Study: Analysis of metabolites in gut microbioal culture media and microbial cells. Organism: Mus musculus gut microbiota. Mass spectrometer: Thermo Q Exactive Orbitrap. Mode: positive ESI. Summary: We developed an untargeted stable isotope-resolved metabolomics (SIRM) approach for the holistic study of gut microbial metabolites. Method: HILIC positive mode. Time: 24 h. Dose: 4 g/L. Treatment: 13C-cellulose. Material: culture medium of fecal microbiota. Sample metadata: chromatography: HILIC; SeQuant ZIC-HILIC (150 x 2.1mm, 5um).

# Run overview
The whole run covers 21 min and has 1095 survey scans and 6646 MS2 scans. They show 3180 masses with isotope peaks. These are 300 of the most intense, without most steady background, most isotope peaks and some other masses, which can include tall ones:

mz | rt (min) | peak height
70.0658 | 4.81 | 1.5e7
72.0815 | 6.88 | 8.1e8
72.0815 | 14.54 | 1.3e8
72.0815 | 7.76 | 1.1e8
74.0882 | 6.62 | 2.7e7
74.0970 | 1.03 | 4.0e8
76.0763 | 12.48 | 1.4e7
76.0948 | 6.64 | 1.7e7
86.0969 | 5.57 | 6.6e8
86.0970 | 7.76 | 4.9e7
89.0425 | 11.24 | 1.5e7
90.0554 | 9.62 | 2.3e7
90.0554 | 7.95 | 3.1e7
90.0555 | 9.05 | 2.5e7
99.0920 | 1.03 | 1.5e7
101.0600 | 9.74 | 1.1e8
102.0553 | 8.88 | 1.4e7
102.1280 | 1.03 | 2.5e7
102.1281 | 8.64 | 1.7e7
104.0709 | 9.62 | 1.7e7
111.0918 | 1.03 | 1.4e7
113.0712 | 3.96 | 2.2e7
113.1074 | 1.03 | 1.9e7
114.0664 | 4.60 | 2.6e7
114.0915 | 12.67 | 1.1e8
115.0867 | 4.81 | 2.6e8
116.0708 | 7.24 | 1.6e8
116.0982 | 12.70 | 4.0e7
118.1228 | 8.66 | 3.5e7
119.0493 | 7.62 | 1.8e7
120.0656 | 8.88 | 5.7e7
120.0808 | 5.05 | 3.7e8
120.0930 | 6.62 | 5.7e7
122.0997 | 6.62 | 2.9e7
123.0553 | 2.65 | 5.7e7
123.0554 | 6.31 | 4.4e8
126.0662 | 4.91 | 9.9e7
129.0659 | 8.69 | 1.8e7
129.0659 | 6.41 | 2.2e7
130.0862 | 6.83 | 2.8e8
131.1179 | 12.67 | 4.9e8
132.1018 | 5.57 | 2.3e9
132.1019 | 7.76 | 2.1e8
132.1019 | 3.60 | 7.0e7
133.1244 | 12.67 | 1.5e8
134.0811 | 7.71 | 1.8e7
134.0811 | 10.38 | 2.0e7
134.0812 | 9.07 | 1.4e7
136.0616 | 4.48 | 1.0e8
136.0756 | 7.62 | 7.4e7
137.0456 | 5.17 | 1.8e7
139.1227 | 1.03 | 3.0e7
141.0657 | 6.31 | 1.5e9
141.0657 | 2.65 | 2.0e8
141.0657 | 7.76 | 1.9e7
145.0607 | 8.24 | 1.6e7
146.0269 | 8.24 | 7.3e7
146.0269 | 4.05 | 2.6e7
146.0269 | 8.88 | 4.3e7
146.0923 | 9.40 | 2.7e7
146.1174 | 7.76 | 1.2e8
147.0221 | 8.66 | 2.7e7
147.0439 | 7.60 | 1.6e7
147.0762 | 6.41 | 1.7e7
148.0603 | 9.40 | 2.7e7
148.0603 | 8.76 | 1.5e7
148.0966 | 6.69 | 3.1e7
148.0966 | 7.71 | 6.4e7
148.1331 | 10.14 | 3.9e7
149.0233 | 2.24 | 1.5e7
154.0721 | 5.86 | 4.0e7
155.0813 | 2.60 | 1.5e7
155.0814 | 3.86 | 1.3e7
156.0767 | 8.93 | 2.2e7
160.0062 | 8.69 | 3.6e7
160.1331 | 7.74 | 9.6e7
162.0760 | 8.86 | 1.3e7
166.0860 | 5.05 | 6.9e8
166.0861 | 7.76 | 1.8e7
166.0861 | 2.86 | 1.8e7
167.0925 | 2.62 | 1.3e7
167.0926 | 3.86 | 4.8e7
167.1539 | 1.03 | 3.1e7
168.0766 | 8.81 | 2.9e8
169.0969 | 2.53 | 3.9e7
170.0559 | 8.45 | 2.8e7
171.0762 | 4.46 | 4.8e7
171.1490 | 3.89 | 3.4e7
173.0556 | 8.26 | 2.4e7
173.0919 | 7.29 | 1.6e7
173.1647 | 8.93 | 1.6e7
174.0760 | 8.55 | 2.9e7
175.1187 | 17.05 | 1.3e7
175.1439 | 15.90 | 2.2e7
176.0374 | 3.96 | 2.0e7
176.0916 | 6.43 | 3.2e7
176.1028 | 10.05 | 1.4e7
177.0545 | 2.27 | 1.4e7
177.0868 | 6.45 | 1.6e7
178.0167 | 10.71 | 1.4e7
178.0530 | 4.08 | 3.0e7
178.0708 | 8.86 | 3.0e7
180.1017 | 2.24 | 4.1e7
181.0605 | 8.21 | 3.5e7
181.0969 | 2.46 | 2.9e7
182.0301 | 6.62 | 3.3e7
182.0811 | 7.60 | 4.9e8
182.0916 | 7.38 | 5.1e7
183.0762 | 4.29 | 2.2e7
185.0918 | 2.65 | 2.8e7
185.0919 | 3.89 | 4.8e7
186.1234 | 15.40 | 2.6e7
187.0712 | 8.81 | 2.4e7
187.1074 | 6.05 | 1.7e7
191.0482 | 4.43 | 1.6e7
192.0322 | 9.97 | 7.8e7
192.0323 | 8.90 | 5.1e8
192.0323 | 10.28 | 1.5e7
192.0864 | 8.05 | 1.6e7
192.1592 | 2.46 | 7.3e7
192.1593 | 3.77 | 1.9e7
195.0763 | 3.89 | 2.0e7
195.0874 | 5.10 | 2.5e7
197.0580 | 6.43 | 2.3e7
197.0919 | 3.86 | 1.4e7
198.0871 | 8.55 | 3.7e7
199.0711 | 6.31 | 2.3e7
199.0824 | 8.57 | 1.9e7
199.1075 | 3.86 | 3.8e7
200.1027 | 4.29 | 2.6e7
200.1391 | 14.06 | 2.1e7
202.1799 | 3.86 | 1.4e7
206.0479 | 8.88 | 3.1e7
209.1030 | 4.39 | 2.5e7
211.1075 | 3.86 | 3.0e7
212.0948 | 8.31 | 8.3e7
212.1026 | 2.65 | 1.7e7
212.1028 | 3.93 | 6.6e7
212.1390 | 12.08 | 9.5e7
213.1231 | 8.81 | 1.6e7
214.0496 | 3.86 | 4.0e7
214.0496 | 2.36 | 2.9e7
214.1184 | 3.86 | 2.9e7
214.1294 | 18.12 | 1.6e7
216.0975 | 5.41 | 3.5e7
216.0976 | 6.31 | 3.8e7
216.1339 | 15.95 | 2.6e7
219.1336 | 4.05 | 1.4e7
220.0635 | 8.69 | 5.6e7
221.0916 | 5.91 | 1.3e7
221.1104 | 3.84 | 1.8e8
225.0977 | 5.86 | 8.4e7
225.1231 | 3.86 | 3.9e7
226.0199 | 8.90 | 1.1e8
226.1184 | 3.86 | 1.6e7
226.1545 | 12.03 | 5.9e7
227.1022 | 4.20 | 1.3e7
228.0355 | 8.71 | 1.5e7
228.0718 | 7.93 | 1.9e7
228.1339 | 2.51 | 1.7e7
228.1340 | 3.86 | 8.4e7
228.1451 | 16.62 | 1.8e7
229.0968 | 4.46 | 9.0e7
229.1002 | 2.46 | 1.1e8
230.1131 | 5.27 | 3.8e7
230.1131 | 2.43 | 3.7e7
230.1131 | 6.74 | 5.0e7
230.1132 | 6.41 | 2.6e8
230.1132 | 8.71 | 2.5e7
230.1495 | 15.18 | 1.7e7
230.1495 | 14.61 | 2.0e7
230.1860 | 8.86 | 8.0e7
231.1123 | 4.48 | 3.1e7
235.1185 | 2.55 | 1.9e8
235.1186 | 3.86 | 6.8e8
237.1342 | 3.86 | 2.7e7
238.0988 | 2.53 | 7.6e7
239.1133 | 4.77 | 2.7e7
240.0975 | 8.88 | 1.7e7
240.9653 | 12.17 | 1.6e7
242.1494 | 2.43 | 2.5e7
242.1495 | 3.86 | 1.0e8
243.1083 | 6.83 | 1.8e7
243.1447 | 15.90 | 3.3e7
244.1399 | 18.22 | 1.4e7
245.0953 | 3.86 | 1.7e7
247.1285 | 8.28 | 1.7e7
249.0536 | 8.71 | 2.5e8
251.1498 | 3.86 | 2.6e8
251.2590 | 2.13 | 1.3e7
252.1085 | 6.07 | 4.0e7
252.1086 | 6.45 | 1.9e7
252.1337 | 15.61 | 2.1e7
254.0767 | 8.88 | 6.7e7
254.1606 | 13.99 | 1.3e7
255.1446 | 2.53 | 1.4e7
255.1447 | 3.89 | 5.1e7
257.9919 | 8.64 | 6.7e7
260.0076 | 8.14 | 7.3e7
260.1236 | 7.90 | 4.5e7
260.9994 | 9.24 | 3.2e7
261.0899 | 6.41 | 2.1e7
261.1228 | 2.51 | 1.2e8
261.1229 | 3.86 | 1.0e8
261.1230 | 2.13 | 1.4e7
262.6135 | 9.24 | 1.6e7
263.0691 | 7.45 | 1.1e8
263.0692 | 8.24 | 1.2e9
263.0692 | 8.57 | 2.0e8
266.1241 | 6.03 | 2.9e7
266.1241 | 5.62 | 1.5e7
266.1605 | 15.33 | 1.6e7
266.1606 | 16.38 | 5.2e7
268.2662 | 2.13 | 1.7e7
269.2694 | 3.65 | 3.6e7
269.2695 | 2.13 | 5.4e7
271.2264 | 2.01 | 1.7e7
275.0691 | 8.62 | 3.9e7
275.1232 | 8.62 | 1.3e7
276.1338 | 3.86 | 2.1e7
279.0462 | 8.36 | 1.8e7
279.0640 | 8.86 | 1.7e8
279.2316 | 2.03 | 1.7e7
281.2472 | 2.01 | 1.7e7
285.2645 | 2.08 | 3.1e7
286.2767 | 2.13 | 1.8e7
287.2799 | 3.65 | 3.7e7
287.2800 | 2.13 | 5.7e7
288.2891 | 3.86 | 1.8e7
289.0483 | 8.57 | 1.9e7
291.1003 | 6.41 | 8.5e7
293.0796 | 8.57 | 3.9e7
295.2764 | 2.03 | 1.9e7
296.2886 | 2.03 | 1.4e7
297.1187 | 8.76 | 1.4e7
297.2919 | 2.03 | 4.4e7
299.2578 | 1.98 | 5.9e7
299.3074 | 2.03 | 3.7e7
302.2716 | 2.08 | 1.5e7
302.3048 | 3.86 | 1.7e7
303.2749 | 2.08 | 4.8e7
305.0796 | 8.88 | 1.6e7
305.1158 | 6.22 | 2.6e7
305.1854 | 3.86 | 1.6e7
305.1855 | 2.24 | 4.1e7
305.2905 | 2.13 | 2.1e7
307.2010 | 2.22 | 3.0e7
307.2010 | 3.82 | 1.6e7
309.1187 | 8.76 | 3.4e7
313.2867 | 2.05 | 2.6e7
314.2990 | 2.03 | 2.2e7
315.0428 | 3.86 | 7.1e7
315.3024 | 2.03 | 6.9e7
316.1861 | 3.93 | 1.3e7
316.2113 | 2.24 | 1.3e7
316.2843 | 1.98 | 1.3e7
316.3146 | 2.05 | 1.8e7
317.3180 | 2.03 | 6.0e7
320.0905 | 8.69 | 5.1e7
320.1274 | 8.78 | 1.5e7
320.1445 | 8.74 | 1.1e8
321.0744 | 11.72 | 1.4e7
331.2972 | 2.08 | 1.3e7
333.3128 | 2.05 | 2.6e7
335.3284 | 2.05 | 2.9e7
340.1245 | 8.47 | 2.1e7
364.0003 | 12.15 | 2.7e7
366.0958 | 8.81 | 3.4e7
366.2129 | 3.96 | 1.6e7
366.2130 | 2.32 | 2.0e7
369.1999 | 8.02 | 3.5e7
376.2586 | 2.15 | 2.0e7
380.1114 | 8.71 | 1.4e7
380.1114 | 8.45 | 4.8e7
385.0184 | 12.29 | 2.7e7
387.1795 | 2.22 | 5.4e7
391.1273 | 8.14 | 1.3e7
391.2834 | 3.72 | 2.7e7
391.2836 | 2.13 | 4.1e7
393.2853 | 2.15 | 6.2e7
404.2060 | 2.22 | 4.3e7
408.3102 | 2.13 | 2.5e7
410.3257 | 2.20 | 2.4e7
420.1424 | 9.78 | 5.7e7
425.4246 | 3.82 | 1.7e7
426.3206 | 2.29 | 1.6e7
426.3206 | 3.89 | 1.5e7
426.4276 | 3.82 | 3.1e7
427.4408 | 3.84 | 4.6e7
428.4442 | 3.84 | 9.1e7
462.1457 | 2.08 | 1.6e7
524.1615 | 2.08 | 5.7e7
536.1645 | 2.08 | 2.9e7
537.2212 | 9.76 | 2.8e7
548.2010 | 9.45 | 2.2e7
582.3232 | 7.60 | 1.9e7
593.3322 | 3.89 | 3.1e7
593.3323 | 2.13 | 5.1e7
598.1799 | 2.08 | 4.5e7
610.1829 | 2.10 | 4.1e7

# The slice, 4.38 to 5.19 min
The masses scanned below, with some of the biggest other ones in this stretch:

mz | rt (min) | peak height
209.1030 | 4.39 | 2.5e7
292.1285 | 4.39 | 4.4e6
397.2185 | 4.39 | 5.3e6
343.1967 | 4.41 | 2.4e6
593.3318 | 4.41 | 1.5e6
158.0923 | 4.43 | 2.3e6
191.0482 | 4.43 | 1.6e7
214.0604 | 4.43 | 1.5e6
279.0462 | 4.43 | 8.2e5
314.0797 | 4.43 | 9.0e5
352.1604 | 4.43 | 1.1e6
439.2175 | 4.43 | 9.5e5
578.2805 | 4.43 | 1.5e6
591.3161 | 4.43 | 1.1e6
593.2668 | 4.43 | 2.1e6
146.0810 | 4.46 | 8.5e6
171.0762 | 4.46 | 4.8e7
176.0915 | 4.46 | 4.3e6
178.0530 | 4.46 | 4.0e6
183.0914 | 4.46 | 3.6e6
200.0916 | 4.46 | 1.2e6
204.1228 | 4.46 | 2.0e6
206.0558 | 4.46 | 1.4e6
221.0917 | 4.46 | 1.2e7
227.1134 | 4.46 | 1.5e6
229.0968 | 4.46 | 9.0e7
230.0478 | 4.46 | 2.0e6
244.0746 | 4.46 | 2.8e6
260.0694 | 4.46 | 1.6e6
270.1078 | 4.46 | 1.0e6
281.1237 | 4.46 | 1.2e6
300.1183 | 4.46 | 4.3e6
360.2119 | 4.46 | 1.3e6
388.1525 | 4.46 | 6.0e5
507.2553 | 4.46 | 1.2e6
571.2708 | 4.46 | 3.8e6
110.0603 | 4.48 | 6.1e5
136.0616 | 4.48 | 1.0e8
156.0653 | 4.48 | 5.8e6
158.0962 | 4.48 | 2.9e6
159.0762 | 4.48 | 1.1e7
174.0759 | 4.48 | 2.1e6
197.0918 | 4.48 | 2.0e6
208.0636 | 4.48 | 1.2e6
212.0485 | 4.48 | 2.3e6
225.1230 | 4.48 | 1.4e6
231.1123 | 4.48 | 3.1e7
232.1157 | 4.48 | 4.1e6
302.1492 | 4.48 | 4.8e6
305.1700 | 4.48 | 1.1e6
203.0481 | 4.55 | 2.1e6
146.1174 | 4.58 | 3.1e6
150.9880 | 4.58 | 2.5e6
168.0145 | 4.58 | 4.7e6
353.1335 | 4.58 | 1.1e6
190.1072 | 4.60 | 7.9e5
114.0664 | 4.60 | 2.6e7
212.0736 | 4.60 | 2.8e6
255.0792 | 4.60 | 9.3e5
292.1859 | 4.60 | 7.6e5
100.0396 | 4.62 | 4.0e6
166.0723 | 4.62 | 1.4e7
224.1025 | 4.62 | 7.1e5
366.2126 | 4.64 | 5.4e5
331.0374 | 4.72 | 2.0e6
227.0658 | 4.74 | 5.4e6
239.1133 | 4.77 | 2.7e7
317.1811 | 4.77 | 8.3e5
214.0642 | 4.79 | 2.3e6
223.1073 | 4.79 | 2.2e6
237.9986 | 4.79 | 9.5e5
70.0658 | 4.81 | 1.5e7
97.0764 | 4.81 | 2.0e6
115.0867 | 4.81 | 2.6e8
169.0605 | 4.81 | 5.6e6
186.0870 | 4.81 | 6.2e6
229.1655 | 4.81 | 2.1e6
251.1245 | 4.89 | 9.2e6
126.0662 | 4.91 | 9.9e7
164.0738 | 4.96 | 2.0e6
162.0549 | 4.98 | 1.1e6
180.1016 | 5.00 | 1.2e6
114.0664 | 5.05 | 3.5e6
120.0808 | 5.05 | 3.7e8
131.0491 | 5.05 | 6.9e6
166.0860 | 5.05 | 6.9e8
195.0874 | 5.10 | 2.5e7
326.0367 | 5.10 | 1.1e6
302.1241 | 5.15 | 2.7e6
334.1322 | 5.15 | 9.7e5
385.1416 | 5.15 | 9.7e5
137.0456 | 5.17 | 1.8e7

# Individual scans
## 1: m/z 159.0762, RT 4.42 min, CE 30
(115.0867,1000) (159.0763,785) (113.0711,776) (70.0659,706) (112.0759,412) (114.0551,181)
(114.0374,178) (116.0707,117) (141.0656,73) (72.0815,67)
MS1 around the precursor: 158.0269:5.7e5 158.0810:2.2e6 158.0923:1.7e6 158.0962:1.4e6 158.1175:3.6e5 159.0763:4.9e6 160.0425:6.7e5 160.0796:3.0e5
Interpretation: Ion formula C6H11N2O3+; adduct and structure open. (p = 1.00).
Peak assignments: 70.0659: C4H8N+ (C2H3NO3 lost); 72.0815: C4H10N+ (C2HNO3 lost); 113.0711: C5H9N2O+ (CH2O2 lost); 114.0551: C5H8NO2+ (CH3NO lost); 115.0867: C5H11N2O+ (CO2 lost); 116.0707: C5H10NO2+ (HNCO lost); 141.0656: C6H9N2O2+ (H2O lost); 159.0763: C6H11N2O3+ (precursor)

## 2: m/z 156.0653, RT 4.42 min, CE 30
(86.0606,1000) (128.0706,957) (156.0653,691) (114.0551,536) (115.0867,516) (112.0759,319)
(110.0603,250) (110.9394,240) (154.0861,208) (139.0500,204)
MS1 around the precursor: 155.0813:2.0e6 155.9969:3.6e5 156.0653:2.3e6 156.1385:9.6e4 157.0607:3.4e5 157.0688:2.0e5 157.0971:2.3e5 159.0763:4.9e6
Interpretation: Ion formula C7H10NO3+; adduct and structure open. (p = 1.00).
Peak assignments: 86.0606: C4H8NO+ (C3H2O2 lost); 110.0603: C6H8NO+ (CH2O2 lost); 112.0759: C6H10NO+ (CO2 lost); 114.0551: C5H8NO2+ (C2H2O lost); 128.0706: C6H10NO2+ (CO lost); 156.0653: C7H10NO3+ (precursor)

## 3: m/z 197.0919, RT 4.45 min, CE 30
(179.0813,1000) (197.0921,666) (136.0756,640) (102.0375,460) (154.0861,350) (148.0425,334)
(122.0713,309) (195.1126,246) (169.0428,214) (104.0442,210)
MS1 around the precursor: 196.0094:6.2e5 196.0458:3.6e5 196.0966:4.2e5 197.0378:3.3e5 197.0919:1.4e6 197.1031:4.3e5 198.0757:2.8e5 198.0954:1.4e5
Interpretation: Best ion formula, uncertain: C9H13N2O3+. (p = 0.77).
Peak assignments: 136.0756: C8H10NO+ (CH3NO2 lost); 154.0861: C8H12NO2+ (HNCO lost); 179.0813: C9H11N2O2+ (H2O lost); 197.0921: C9H13N2O3+ (precursor)

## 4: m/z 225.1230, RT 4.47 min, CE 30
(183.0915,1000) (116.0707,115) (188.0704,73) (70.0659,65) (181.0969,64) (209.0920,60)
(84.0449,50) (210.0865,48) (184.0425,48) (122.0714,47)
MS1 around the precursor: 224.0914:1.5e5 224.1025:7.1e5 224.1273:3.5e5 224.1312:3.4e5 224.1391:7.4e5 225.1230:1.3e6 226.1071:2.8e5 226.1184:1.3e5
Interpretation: Best ion formula, uncertain: C11H17N2O3+. This scan alone may not settle the call. Much of the strong signal is not assigned to this ion.

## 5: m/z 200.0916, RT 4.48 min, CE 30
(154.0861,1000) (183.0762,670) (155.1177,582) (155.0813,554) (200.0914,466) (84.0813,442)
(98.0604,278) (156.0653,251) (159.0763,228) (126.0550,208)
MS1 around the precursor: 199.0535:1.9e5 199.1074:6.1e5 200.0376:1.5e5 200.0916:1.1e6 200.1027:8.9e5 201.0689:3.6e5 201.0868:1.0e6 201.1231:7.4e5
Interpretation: Ion formula C9H14NO4+; adduct and structure open. (p = 0.91).
Candidates for C9H13NO4 [M+H]+, with the chance of each: Anticapsin, NC(CC1CCC(=O)C2OC12)C(=O)O: 0.14; not listed: 0.86
Peak assignments: 84.0813: C5H10N+; 98.0604: C5H8NO+; 126.0550: C6H8NO2+ (C3H6O2 lost); 154.0861: C8H12NO2+ (CH2O2 lost); 156.0653: C7H10NO3+ (C2H4O lost); 200.0914: C9H14NO4+ (precursor)

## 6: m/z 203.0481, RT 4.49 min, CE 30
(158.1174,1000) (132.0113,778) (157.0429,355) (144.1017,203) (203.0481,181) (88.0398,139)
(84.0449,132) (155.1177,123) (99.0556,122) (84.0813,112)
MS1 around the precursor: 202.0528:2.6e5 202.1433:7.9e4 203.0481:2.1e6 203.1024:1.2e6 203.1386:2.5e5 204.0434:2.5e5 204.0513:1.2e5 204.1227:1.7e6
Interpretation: Losses from the precursor: CH2O2 to 157.0429. Low-mass fragments fit 99.0556 C4H7N2O+, 88.0398 C3H6NO2+, 84.0813 C5H10N+, 84.0449 C4H6NO+.

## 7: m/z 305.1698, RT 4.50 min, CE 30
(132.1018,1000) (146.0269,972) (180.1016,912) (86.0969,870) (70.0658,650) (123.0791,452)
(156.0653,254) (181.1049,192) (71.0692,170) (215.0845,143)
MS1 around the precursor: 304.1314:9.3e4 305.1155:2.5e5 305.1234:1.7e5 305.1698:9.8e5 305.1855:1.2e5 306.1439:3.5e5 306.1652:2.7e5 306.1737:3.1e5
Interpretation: Low-mass fragments fit 86.0969 C5H12N+, 70.0658 C4H8N+. Often a marker: 86.0969 (leucine or isoleucine immonium), 70.0658 (proline immonium); isomers are possible.

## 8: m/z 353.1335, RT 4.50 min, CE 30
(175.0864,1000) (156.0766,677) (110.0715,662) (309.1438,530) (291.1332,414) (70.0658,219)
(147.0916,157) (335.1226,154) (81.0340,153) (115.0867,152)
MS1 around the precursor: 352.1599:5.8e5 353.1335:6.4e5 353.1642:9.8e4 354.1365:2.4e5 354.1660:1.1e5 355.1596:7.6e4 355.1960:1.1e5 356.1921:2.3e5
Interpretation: Likely formula C16H20N2O7 ([M+H]+, ion C16H21N2O7+). (p = 0.86).
Candidates for C16H20N2O7 [M+H]+, with the chance of each: Cc1cc2nc(C(=O)O)c(=O)n(CC(O)C(O)C(O)CO)c2cc1C: 0.50; not listed: 0.50
Peak assignments: 70.0658: C4H8N+; 81.0340: C5H5O+; 115.0867: C5H11N2O+; 147.0916: C9H11N2+; 175.0864: C10H11N2O+; 291.1332: C15H19N2O4+ (CH2O3 lost); 309.1438: C15H21N2O5+ (CO2 lost); 335.1226: C16H19N2O6+ (H2O lost)

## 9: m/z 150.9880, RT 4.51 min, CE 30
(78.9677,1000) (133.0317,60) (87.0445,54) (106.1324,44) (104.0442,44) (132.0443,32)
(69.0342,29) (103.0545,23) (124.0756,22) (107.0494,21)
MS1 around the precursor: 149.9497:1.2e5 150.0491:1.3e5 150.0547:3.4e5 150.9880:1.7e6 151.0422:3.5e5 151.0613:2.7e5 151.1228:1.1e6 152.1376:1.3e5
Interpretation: Best ion formula, uncertain: C4H7O2S2+. (p = 0.64) The spectrum may be mixed.
Peak assignments: 78.9677: CH3S2+ (C3H4O2 lost); 87.0445: C4H7O2+ (S2 lost)

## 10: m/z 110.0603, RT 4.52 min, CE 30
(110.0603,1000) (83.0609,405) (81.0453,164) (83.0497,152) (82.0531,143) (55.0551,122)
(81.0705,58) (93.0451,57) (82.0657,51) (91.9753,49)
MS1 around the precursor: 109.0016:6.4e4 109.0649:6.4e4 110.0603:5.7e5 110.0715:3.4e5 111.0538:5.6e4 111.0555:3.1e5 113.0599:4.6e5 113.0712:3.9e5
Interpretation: Comes out with scan 2, whose fragments include this mass, so it may be a piece broken off in the ion source. Without that clue: Ion formula C6H8NO+; adduct and structure open. This ion alone may not settle the call.

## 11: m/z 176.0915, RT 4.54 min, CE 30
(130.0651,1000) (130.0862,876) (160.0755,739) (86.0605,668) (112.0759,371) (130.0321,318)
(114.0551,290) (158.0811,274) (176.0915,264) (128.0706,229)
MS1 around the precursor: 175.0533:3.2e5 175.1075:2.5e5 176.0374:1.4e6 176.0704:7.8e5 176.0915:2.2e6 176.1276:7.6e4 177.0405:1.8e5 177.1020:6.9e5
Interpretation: Likely formula C7H13NO4 ([M+H]+, ion C7H14NO4+). (p = 0.94) The spectrum may be mixed.
Candidates for C7H13NO4 [M+H]+, with the chance of each: CC(O)N1CC(O)CC1C(=O)O (in silico): 0.11; not listed: 0.89
Peak assignments: 86.0605: C4H8NO+ (C3H6O3 lost); 112.0759: C6H10NO+ (CH2O2 + H2O lost); 114.0551: C5H8NO2+ (C2H6O2 lost); 128.0706: C6H10NO2+ (CH4O2 lost); 130.0862: C6H12NO2+ (CH2O2 lost); 158.0811: C7H12NO3+ (H2O lost); 176.0915: C7H14NO4+ (precursor)

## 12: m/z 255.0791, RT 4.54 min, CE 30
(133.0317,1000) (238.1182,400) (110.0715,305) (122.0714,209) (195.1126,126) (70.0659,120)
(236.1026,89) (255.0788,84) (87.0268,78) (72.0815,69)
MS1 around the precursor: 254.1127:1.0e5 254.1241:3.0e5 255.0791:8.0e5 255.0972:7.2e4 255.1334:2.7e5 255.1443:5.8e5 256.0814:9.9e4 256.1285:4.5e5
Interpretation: Low-mass fragments fit 72.0815 C4H10N+, 70.0659 C4H8N+. The spectrum may be mixed.

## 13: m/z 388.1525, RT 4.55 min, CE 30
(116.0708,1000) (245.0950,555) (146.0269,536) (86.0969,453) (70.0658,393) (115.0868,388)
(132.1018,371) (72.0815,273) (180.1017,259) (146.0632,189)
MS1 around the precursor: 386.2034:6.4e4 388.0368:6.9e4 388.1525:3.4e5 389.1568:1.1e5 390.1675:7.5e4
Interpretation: Low-mass fragments fit 116.0708 C5H10NO2+, 115.0868 C5H11N2O+, 86.0969 C5H12N+, 72.0815 C4H10N+, 70.0658 C4H8N+. Often a marker: 86.0969 (leucine or isoleucine immonium), 70.0658 (proline immonium); isomers are possible.

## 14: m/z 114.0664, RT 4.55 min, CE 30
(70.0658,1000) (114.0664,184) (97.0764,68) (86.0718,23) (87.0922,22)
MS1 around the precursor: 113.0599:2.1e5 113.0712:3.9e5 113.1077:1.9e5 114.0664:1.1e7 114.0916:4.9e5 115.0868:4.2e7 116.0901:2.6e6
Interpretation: Likely formula C4H7N3O ([M+H]+, ion C4H8N3O+).

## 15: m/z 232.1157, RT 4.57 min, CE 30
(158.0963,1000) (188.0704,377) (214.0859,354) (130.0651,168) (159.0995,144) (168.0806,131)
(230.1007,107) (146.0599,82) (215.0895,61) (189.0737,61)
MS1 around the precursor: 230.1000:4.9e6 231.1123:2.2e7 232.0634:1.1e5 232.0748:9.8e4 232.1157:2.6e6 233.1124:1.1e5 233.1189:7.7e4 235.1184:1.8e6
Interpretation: Likely Tetrahydroharman-3-carboxylic acid, CC1NC(C(=O)O)Cc2c1[nH]c1ccccc21 or a close isomer (C13H14N2O2, [M+H]+). The selected precursor is its M+1 isotope peak. (p = 0.74)

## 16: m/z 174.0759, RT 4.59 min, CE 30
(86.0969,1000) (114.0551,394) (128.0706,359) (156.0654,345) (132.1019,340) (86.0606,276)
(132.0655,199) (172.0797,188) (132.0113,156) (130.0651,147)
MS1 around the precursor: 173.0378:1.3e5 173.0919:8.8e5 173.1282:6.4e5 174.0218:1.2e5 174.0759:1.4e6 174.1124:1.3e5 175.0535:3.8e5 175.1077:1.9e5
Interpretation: Ion formula C7H12NO4+; adduct and structure open. (p = 0.99).
Peak assignments: 86.0606: C4H8NO+ (C3H4O3 lost); 86.0969: C5H12N+ (C2O4 lost); 114.0551: C5H8NO2+ (C2H4O2 lost); 128.0706: C6H10NO2+ (CH2O2 lost); 132.0655: C5H10NO3+ (C2H2O lost); 156.0654: C7H10NO3+ (H2O lost)

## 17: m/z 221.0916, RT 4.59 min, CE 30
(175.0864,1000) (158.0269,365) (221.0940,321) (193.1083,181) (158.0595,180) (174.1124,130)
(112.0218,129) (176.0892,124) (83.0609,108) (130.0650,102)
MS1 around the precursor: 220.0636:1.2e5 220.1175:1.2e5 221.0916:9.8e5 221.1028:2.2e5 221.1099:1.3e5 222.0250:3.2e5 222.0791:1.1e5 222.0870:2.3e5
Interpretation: Best ion formula, uncertain: C11H13N2O3+. (p = 0.87).
Candidates for C11H12N2O3 [M+H]+, with the chance of each: Oxindolylalanine, NC(CC1C(=O)Nc2ccccc21)C(=O)O: 0.09; 2-hydroxy-tryptophan, NC(Cc1c(O)[nH]c2ccccc12)C(=O)O: 0.07; not listed: 0.84
Peak assignments: 83.0609: C4H7N2+; 130.0650: C9H8N+ (C2H5NO3 lost); 158.0595: C10H8NO+ (CH5NO2 lost); 175.0864: C10H11N2O+ (CH2O2 lost); 221.0940: C11H13N2O3+ (precursor)

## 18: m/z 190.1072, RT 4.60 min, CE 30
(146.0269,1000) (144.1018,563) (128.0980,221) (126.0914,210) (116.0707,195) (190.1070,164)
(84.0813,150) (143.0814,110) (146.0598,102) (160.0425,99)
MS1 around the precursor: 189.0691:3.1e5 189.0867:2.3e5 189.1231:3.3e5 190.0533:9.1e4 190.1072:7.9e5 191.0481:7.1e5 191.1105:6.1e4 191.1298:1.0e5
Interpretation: Ion formula C8H16NO4+; adduct and structure open. Much of the strong signal is not assigned to this ion.

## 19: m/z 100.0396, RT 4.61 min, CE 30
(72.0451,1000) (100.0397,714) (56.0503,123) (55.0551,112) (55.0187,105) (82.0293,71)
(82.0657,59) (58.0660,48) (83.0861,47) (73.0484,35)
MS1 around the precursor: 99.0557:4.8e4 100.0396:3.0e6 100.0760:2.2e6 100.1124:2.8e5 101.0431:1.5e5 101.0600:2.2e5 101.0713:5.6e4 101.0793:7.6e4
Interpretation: Likely formula C4H5NO2 ([M+H]+, ion C4H6NO2+). (p = 0.97).
Candidates for C4H5NO2 [M+H]+, with the chance of each: Succinimide, O=C1CCC(=O)N1: 0.49; 5-iminooxolan-2-one, N=C1CCC(=O)O1: 0.12; not listed: 0.39
Peak assignments: 55.0187: C3H3O+ (CH3NO lost); 56.0503: C3H6N+ (CO2 lost); 72.0451: C3H6NO+ (CO lost); 82.0293: C4H4NO+ (H2O lost); 100.0397: C4H6NO2+ (precursor)

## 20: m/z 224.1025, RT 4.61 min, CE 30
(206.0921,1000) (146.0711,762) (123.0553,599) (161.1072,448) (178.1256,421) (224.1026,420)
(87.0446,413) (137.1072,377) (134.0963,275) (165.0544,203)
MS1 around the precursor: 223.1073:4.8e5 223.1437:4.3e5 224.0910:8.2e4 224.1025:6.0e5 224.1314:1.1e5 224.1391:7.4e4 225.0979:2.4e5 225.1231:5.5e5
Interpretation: Best ion formula, uncertain: C10H14N3O3+. This spectrum alone may not be enough to confirm it. (p = 0.61).
Peak assignments: 87.0446: C4H7O2+; 123.0553: C6H7N2O+; 134.0963: C9H12N+ (CH2N2O3 lost); 137.1072: C8H13N2+ (C2HNO3 lost); 146.0711: C8H8N3+ (C2H6O3 lost); 165.0544: C9H9O3+ (CH5N3 lost); 206.0921: C10H12N3O2+ (H2O lost); 224.1026: C10H14N3O3+ (precursor)

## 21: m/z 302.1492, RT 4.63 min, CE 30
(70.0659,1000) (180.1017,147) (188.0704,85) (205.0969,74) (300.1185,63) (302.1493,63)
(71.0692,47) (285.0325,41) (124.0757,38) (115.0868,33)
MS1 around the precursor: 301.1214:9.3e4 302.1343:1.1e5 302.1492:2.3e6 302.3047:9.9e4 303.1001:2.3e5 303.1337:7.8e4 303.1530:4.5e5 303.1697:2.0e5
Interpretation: Likely formula C16H19N3O3 ([M+H]+, ion C16H20N3O3+). (p = 0.99).
Candidates for C16H19N3O3 [M+H]+, with the chance of each: prolyltryptophan, O=C(O)C(Cc1c[nH]c2ccccc12)NC(=O)C1CCCN1: 0.50; not listed: 0.50
Peak assignments: 70.0659: C4H8N+; 180.1017: C10H14NO2+; 188.0704: C11H10NO2+; 205.0969: C11H13N2O2+ (C5H7NO lost); 302.1493: C16H20N3O3+ (precursor)

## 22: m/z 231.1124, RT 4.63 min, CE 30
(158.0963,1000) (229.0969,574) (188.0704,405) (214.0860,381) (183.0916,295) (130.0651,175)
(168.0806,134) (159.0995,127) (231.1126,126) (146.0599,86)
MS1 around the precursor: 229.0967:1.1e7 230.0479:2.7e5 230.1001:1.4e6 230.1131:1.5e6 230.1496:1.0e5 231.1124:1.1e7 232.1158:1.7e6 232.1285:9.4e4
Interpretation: Level 3: C13H14N2O2 | [M+H]+ | Tetrahydroharman-3-carboxylic acid or isomer | CC1NC(C(=O)O)Cc2c1[nH]c1ccccc21.
Peak assignments: 130.0651: C9H8N+; 146.0599: C9H8NO+ (C4H7NO lost); 158.0963: C11H12N+ (C2H3NO2 lost); 168.0806: C12H10N+ (CH5NO2 lost); 188.0704: C11H10NO2+ (C2H5N lost); 214.0860: C13H12NO2+ (NH3 lost); 231.1126: C13H15N2O2+ (precursor)

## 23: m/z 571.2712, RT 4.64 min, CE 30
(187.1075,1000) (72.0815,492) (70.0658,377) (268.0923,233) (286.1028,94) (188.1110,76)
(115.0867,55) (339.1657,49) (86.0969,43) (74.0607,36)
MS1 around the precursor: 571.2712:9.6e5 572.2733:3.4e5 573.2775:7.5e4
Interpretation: Best ion formula, uncertain: C24H39N6O10+. (p = 0.64).
Peak assignments: 70.0658: C4H8N+; 72.0815: C4H10N+; 86.0969: C5H12N+; 115.0867: C5H11N2O+; 187.1075: C8H15N2O3+; 268.0923: C11H14N3O5+

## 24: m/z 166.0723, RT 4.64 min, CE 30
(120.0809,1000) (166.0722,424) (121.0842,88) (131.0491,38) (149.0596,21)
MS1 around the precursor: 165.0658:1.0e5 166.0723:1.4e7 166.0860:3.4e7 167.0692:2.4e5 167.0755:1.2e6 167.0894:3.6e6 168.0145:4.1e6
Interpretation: Best ion formula, uncertain: C6H8N5O+. Much of the strong signal is not assigned to this ion. The spectrum may be mixed.

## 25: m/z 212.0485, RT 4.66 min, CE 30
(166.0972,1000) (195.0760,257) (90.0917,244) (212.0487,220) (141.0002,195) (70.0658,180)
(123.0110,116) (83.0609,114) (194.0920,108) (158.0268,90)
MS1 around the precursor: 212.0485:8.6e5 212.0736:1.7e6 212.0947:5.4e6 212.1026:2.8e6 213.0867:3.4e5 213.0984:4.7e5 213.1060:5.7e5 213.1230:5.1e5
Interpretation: Low-mass fragments fit 83.0609 C4H7N2+, 70.0658 C4H8N+. Often a marker: 70.0658 (proline immonium); isomers are possible. The spectrum may be mixed.

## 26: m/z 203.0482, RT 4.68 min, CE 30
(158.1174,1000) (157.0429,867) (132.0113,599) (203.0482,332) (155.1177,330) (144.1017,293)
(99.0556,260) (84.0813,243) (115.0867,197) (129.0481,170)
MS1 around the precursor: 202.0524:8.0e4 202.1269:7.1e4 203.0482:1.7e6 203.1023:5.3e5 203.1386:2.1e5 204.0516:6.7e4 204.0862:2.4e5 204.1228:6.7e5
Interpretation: Losses from the precursor: CH2O2 to 157.0429, C2H2O3 to 129.0481. Low-mass fragments fit 115.0867 C5H11N2O+, 99.0556 C4H7N2O+, 84.0813 C5H10N+. Often a marker: 84.0813 (lysine or pipecolate immonium); isomers are possible.

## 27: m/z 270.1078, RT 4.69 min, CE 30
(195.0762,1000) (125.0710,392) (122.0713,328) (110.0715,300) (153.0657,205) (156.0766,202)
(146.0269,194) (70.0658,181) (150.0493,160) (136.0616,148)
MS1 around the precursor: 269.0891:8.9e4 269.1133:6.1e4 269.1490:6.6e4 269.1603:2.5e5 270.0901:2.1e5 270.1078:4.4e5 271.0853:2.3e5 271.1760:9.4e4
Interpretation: Candidate ion formulas, none certain: C11H16N3O5+ 0.55. If right, neutral C11H15N3O5, [M+H]+. Under C11H16N3O5+: fragments: 195.0762 C9H11N2O3+, 156.0766 C6H10N3O2+, 153.0657 C7H9N2O2+, 136.0616 C4H10NO4+, 125.0710 C6H9N2O+, 122.0713 C6H8N3+, 110.0715 C5H8N3+, 70.0658 C4H8N+. Losses from the precursor: C2H5NO2 to 195.0762.

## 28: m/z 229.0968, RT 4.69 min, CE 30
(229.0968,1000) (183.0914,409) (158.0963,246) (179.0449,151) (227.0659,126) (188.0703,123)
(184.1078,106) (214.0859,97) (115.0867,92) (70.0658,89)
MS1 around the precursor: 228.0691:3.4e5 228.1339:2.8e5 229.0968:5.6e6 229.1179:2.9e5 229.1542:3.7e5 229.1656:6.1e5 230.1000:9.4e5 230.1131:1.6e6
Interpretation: Best ion formula, uncertain: C13H13N2O2+. This scan alone may not settle the call.

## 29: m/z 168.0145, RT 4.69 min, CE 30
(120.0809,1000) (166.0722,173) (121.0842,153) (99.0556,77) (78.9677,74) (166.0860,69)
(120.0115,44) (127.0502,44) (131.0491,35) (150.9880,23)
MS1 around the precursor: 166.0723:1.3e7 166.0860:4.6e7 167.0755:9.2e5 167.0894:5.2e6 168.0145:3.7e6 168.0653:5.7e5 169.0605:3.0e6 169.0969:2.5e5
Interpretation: Best ion formula, uncertain: C4H10NO2S2+. This spectrum alone may not be enough to confirm it. Much of the strong signal is not assigned to this ion.

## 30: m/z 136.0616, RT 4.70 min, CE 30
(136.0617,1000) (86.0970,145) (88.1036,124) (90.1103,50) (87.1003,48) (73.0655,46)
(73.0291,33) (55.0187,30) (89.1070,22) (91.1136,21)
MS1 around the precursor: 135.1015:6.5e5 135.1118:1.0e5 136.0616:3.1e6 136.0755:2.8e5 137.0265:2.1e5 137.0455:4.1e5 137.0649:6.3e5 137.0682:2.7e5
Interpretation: Low-mass fragments fit 73.0655 C4H9O+, 73.0291 C3H5O2+.

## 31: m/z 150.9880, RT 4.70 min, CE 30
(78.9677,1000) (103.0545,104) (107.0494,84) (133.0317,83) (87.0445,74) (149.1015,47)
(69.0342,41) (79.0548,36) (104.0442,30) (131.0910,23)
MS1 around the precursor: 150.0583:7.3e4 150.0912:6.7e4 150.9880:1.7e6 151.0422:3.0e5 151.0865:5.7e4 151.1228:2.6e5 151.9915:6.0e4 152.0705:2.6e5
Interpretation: Best ion formula, uncertain: C4H7O2S2+. (p = 0.64).
Peak assignments: 69.0342: C4H5O+ (H2OS2 lost); 78.9677: CH3S2+ (C3H4O2 lost); 87.0445: C4H7O2+ (S2 lost)

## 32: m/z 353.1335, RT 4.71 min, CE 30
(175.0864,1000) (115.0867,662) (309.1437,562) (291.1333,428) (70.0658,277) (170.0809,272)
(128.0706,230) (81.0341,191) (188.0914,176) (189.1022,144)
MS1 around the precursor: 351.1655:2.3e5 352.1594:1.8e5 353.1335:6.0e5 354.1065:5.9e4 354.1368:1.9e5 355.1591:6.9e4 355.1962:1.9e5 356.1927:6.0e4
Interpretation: Likely formula C16H20N2O7 ([M+H]+, ion C16H21N2O7+). (p = 0.85).
Candidates for C16H20N2O7 [M+H]+, with the chance of each: Cc1cc2nc(C(=O)O)c(=O)n(CC(O)C(O)C(O)CO)c2cc1C: 0.50; not listed: 0.50
Peak assignments: 70.0658: C4H8N+; 81.0341: C5H5O+; 115.0867: C5H11N2O+; 128.0706: C6H10NO2+; 170.0809: C8H12NO3+; 175.0864: C10H11N2O+; 188.0914: C8H14NO4+; 189.1022: C11H13N2O+; 291.1333: C15H19N2O4+ (CH2O3 lost); 309.1437: C15H21N2O5+ (CO2 lost)

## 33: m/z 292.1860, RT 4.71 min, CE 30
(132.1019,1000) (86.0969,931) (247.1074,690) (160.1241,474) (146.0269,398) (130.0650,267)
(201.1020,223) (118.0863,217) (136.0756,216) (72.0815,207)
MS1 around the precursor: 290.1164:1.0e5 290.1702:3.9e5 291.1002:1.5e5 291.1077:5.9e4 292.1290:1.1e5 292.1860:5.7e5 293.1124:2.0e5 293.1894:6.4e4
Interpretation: Low-mass fragments fit 130.0650 C9H8N+, 118.0863 C5H12NO2+, 86.0969 C5H12N+, 72.0815 C4H10N+. Often a marker: 130.0650 (indole methylene), 86.0969 (leucine or isoleucine immonium); isomers are possible.

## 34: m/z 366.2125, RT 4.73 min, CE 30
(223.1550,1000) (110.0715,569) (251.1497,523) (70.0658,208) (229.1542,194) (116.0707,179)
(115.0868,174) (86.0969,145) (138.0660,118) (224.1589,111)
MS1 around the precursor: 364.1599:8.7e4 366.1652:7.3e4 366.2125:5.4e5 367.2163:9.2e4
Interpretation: Likely formula C17H27N5O4 ([M+H]+, ion C17H28N5O4+). (p = 0.96).
Candidates for C17H27N5O4 [M+H]+, with the chance of each: CCC(C)C(NC(=O)C(N)Cc1cnc[nH]1)C(=O)N1CCCC1C(=O)O: 0.17; CC(C)CC(NC(=O)C(N)Cc1cnc[nH]1)C(=O)N1CCCC1C(=O)O: 0.16; not listed: 0.67
Peak assignments: 70.0658: C4H8N+; 86.0969: C5H12N+; 110.0715: C5H8N3+; 115.0868: C5H11N2O+; 116.0707: C5H10NO2+; 138.0660: C6H8N3O+; 223.1550: C11H19N4O+; 229.1542: C11H21N2O3+; 251.1497: C12H19N4O2+

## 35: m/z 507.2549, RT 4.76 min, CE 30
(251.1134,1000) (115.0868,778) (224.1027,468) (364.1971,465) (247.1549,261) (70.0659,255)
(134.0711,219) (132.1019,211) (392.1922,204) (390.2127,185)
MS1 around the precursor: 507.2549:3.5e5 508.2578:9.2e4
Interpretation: Candidate ion formulas, none certain: C25H40N4O3PS+ 0.30. Low-mass fragments fit 134.0711 C7H8N3+, 115.0868 C5H11N2O+, 70.0659 C4H8N+. Often a marker: 70.0659 (proline immonium); isomers are possible.

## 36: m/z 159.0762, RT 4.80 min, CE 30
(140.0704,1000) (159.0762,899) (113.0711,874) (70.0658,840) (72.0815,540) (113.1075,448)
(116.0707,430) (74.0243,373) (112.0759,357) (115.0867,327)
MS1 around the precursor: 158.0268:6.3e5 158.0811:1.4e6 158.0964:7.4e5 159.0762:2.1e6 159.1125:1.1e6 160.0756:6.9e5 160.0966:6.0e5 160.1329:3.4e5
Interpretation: Likely formula C6H10N2O3 ([M+H]+, ion C6H11N2O3+). (p = 0.83).
Peak assignments: 70.0658: C4H8N+ (C2H3NO3 lost); 72.0815: C4H10N+ (C2HNO3 lost); 74.0243: C2H4NO2+ (C4H7NO lost); 113.0711: C5H9N2O+ (CH2O2 lost); 115.0867: C5H11N2O+ (CO2 lost); 116.0707: C5H10NO2+ (HNCO lost); 159.0762: C6H11N2O3+ (precursor)

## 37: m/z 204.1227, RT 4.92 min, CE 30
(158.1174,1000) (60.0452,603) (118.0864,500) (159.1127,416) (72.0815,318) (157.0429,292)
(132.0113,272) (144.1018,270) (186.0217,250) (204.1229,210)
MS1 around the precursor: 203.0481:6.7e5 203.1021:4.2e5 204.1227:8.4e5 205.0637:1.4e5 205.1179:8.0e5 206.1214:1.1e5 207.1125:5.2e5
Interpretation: Ion formula C9H18NO4+; adduct and structure open. (p = 1.00).
Peak assignments: 60.0452: C2H6NO+; 72.0815: C4H10N+; 118.0864: C5H12NO2+ (C4H6O2 lost); 144.1018: C7H14NO2+ (C2H4O2 lost); 158.1174: C8H16NO2+ (CH2O2 lost); 204.1229: C9H18NO4+ (precursor)

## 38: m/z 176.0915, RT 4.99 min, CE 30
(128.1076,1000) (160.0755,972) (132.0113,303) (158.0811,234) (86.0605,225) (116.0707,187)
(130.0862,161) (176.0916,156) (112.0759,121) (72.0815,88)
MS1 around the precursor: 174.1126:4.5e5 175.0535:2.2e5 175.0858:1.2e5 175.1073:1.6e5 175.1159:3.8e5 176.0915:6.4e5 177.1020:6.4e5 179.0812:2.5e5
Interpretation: Likely formula C7H13NO4 ([M+H]+, ion C7H14NO4+).

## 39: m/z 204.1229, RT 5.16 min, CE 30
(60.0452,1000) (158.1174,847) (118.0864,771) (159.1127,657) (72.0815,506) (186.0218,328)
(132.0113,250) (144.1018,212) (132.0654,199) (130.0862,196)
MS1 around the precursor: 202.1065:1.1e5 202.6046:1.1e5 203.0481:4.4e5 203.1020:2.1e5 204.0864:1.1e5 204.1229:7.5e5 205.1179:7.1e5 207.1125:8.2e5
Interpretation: Ion formula C9H18NO4+; adduct and structure open. (p = 1.00).
Peak assignments: 60.0452: C2H6NO+; 72.0815: C4H10N+; 118.0864: C5H12NO2+ (C4H6O2 lost); 130.0862: C6H12NO2+ (C3H6O2 lost); 132.0654: C5H10NO3+ (C4H8O lost); 144.1018: C7H14NO2+ (C2H4O2 lost); 158.1174: C8H16NO2+ (CH2O2 lost)

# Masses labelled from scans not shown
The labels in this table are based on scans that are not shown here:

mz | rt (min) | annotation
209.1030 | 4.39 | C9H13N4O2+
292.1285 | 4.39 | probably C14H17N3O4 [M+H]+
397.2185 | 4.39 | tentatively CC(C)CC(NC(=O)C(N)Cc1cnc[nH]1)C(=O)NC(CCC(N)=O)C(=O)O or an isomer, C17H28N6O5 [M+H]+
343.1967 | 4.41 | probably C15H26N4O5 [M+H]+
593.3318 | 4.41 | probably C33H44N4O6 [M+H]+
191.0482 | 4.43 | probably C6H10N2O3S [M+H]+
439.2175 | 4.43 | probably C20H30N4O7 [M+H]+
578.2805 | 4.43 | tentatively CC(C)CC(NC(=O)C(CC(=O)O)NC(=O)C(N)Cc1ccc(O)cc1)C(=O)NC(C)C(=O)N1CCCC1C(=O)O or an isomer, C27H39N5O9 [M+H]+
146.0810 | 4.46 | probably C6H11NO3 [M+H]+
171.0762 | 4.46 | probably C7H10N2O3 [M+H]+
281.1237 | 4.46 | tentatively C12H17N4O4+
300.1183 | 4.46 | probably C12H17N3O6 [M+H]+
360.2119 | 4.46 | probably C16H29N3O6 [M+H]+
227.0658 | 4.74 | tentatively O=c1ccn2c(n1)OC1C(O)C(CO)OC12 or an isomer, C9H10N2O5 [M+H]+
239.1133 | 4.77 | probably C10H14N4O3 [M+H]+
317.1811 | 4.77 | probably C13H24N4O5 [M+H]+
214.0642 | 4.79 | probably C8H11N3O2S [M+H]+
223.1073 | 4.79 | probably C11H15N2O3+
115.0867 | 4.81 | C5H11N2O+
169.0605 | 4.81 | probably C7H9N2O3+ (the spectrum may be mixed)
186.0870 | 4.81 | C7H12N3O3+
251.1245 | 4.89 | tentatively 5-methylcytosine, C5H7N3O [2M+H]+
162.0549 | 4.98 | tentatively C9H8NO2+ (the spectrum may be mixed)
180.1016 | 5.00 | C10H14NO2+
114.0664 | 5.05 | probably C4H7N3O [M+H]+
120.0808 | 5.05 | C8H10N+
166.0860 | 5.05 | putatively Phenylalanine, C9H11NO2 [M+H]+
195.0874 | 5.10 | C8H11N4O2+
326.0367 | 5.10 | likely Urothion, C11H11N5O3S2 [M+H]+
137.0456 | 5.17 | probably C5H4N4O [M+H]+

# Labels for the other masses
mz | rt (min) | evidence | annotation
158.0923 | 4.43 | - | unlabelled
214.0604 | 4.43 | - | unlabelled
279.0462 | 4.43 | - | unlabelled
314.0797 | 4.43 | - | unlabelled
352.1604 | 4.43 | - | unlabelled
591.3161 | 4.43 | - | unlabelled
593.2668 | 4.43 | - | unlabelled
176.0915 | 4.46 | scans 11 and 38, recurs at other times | probably C7H13NO4 [M+H]+ (the spectrum may be mixed) (perhaps background, or a peak's tail)
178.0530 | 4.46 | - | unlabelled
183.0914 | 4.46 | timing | probably an in-source fragment of the molecule that gives 231.1123 (tentatively Tetrahydroharman-3-carboxylic acid or an isomer)
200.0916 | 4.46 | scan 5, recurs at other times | C9H14NO4+ (perhaps background, or a peak's tail)
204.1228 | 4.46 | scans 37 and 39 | C9H18NO4+
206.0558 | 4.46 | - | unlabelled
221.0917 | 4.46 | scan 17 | tentatively C11H13N2O3+
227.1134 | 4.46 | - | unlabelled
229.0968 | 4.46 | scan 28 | tentatively C13H13N2O2+
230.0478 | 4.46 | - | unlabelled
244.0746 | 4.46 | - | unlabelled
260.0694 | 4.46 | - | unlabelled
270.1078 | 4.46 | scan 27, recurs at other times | unlabelled (perhaps background, or a peak's tail)
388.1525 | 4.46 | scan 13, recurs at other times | unlabelled (perhaps background, or a peak's tail)
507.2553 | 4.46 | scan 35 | unlabelled
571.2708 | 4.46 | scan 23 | tentatively C24H39N6O10+
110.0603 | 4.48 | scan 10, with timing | C6H8NO+, probably an in-source fragment of the molecule that gives 156.0653 (C7H10NO3+)
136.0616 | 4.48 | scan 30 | unlabelled
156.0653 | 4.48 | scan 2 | C7H10NO3+
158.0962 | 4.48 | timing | probably an in-source fragment of the molecule that gives 231.1123 (tentatively Tetrahydroharman-3-carboxylic acid or an isomer)
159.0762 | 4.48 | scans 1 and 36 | probably C6H10N2O3 [M+H]+
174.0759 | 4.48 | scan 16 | C7H12NO4+
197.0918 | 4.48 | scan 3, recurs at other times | tentatively C9H13N2O3+ (perhaps background, or a peak's tail)
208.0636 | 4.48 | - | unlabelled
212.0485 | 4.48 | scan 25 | unlabelled
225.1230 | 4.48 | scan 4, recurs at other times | tentatively C11H17N2O3+ (the spectrum may be mixed) (perhaps background, or a peak's tail)
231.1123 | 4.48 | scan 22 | tentatively Tetrahydroharman-3-carboxylic acid or an isomer, C13H14N2O2 [M+H]+
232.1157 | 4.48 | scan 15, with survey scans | probably an isotope peak of 231.1123
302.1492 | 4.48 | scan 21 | probably C16H19N3O3 [M+H]+
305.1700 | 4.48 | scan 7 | unlabelled
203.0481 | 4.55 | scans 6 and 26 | unlabelled
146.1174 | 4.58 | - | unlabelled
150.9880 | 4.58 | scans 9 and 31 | tentatively C4H7O2S2+ (the spectrum may be mixed)
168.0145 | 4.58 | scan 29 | tentatively C4H10NO2S2+ (the spectrum may be mixed)
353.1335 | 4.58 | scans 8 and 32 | probably C16H20N2O7 [M+H]+
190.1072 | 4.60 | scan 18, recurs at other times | probably C8H16NO4+ (the spectrum may be mixed) (perhaps background, or a peak's tail)
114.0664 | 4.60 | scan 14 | probably C4H7N3O [M+H]+
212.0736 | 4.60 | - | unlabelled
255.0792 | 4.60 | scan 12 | unlabelled
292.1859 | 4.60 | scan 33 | unlabelled
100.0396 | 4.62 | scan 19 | probably C4H5NO2 [M+H]+
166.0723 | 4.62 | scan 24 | tentatively C6H8N5O+ (the spectrum may be mixed)
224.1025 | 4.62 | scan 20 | tentatively C10H14N3O3+
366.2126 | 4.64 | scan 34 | probably C17H27N5O4 [M+H]+
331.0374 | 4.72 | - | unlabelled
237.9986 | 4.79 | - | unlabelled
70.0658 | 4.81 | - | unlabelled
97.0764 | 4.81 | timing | probably [M+H-H2O]+ of the molecule that gives 115.0867 (C5H10N2O)
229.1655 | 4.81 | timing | probably [2M+H]+ of the molecule that gives 115.0867 (C5H10N2O)
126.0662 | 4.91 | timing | probably [M+H]+ of the molecule that gives 251.1245 (tentatively 5-methylcytosine)
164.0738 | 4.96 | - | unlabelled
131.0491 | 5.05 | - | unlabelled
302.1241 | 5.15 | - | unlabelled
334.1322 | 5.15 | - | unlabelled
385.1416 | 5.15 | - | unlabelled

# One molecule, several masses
- At 4.48 min, 3 masses probably come from one molecule, tentatively Tetrahydroharman-3-carboxylic acid or an isomer (C13H14N2O2): 231.1123 [M+H]+, 158.0962 fragment and 183.0914 fragment.
- At 4.81 min, 3 masses probably come from one molecule, C5H10N2O: 115.0867 [M+H]+, 97.0764 [M+H-H2O]+ and 229.1655 [2M+H]+.
- At 4.89 min, 2 masses probably come from one molecule, tentatively 5-methylcytosine (C5H7N3O): 251.1245 [2M+H]+ and 126.0662 [M+H]+.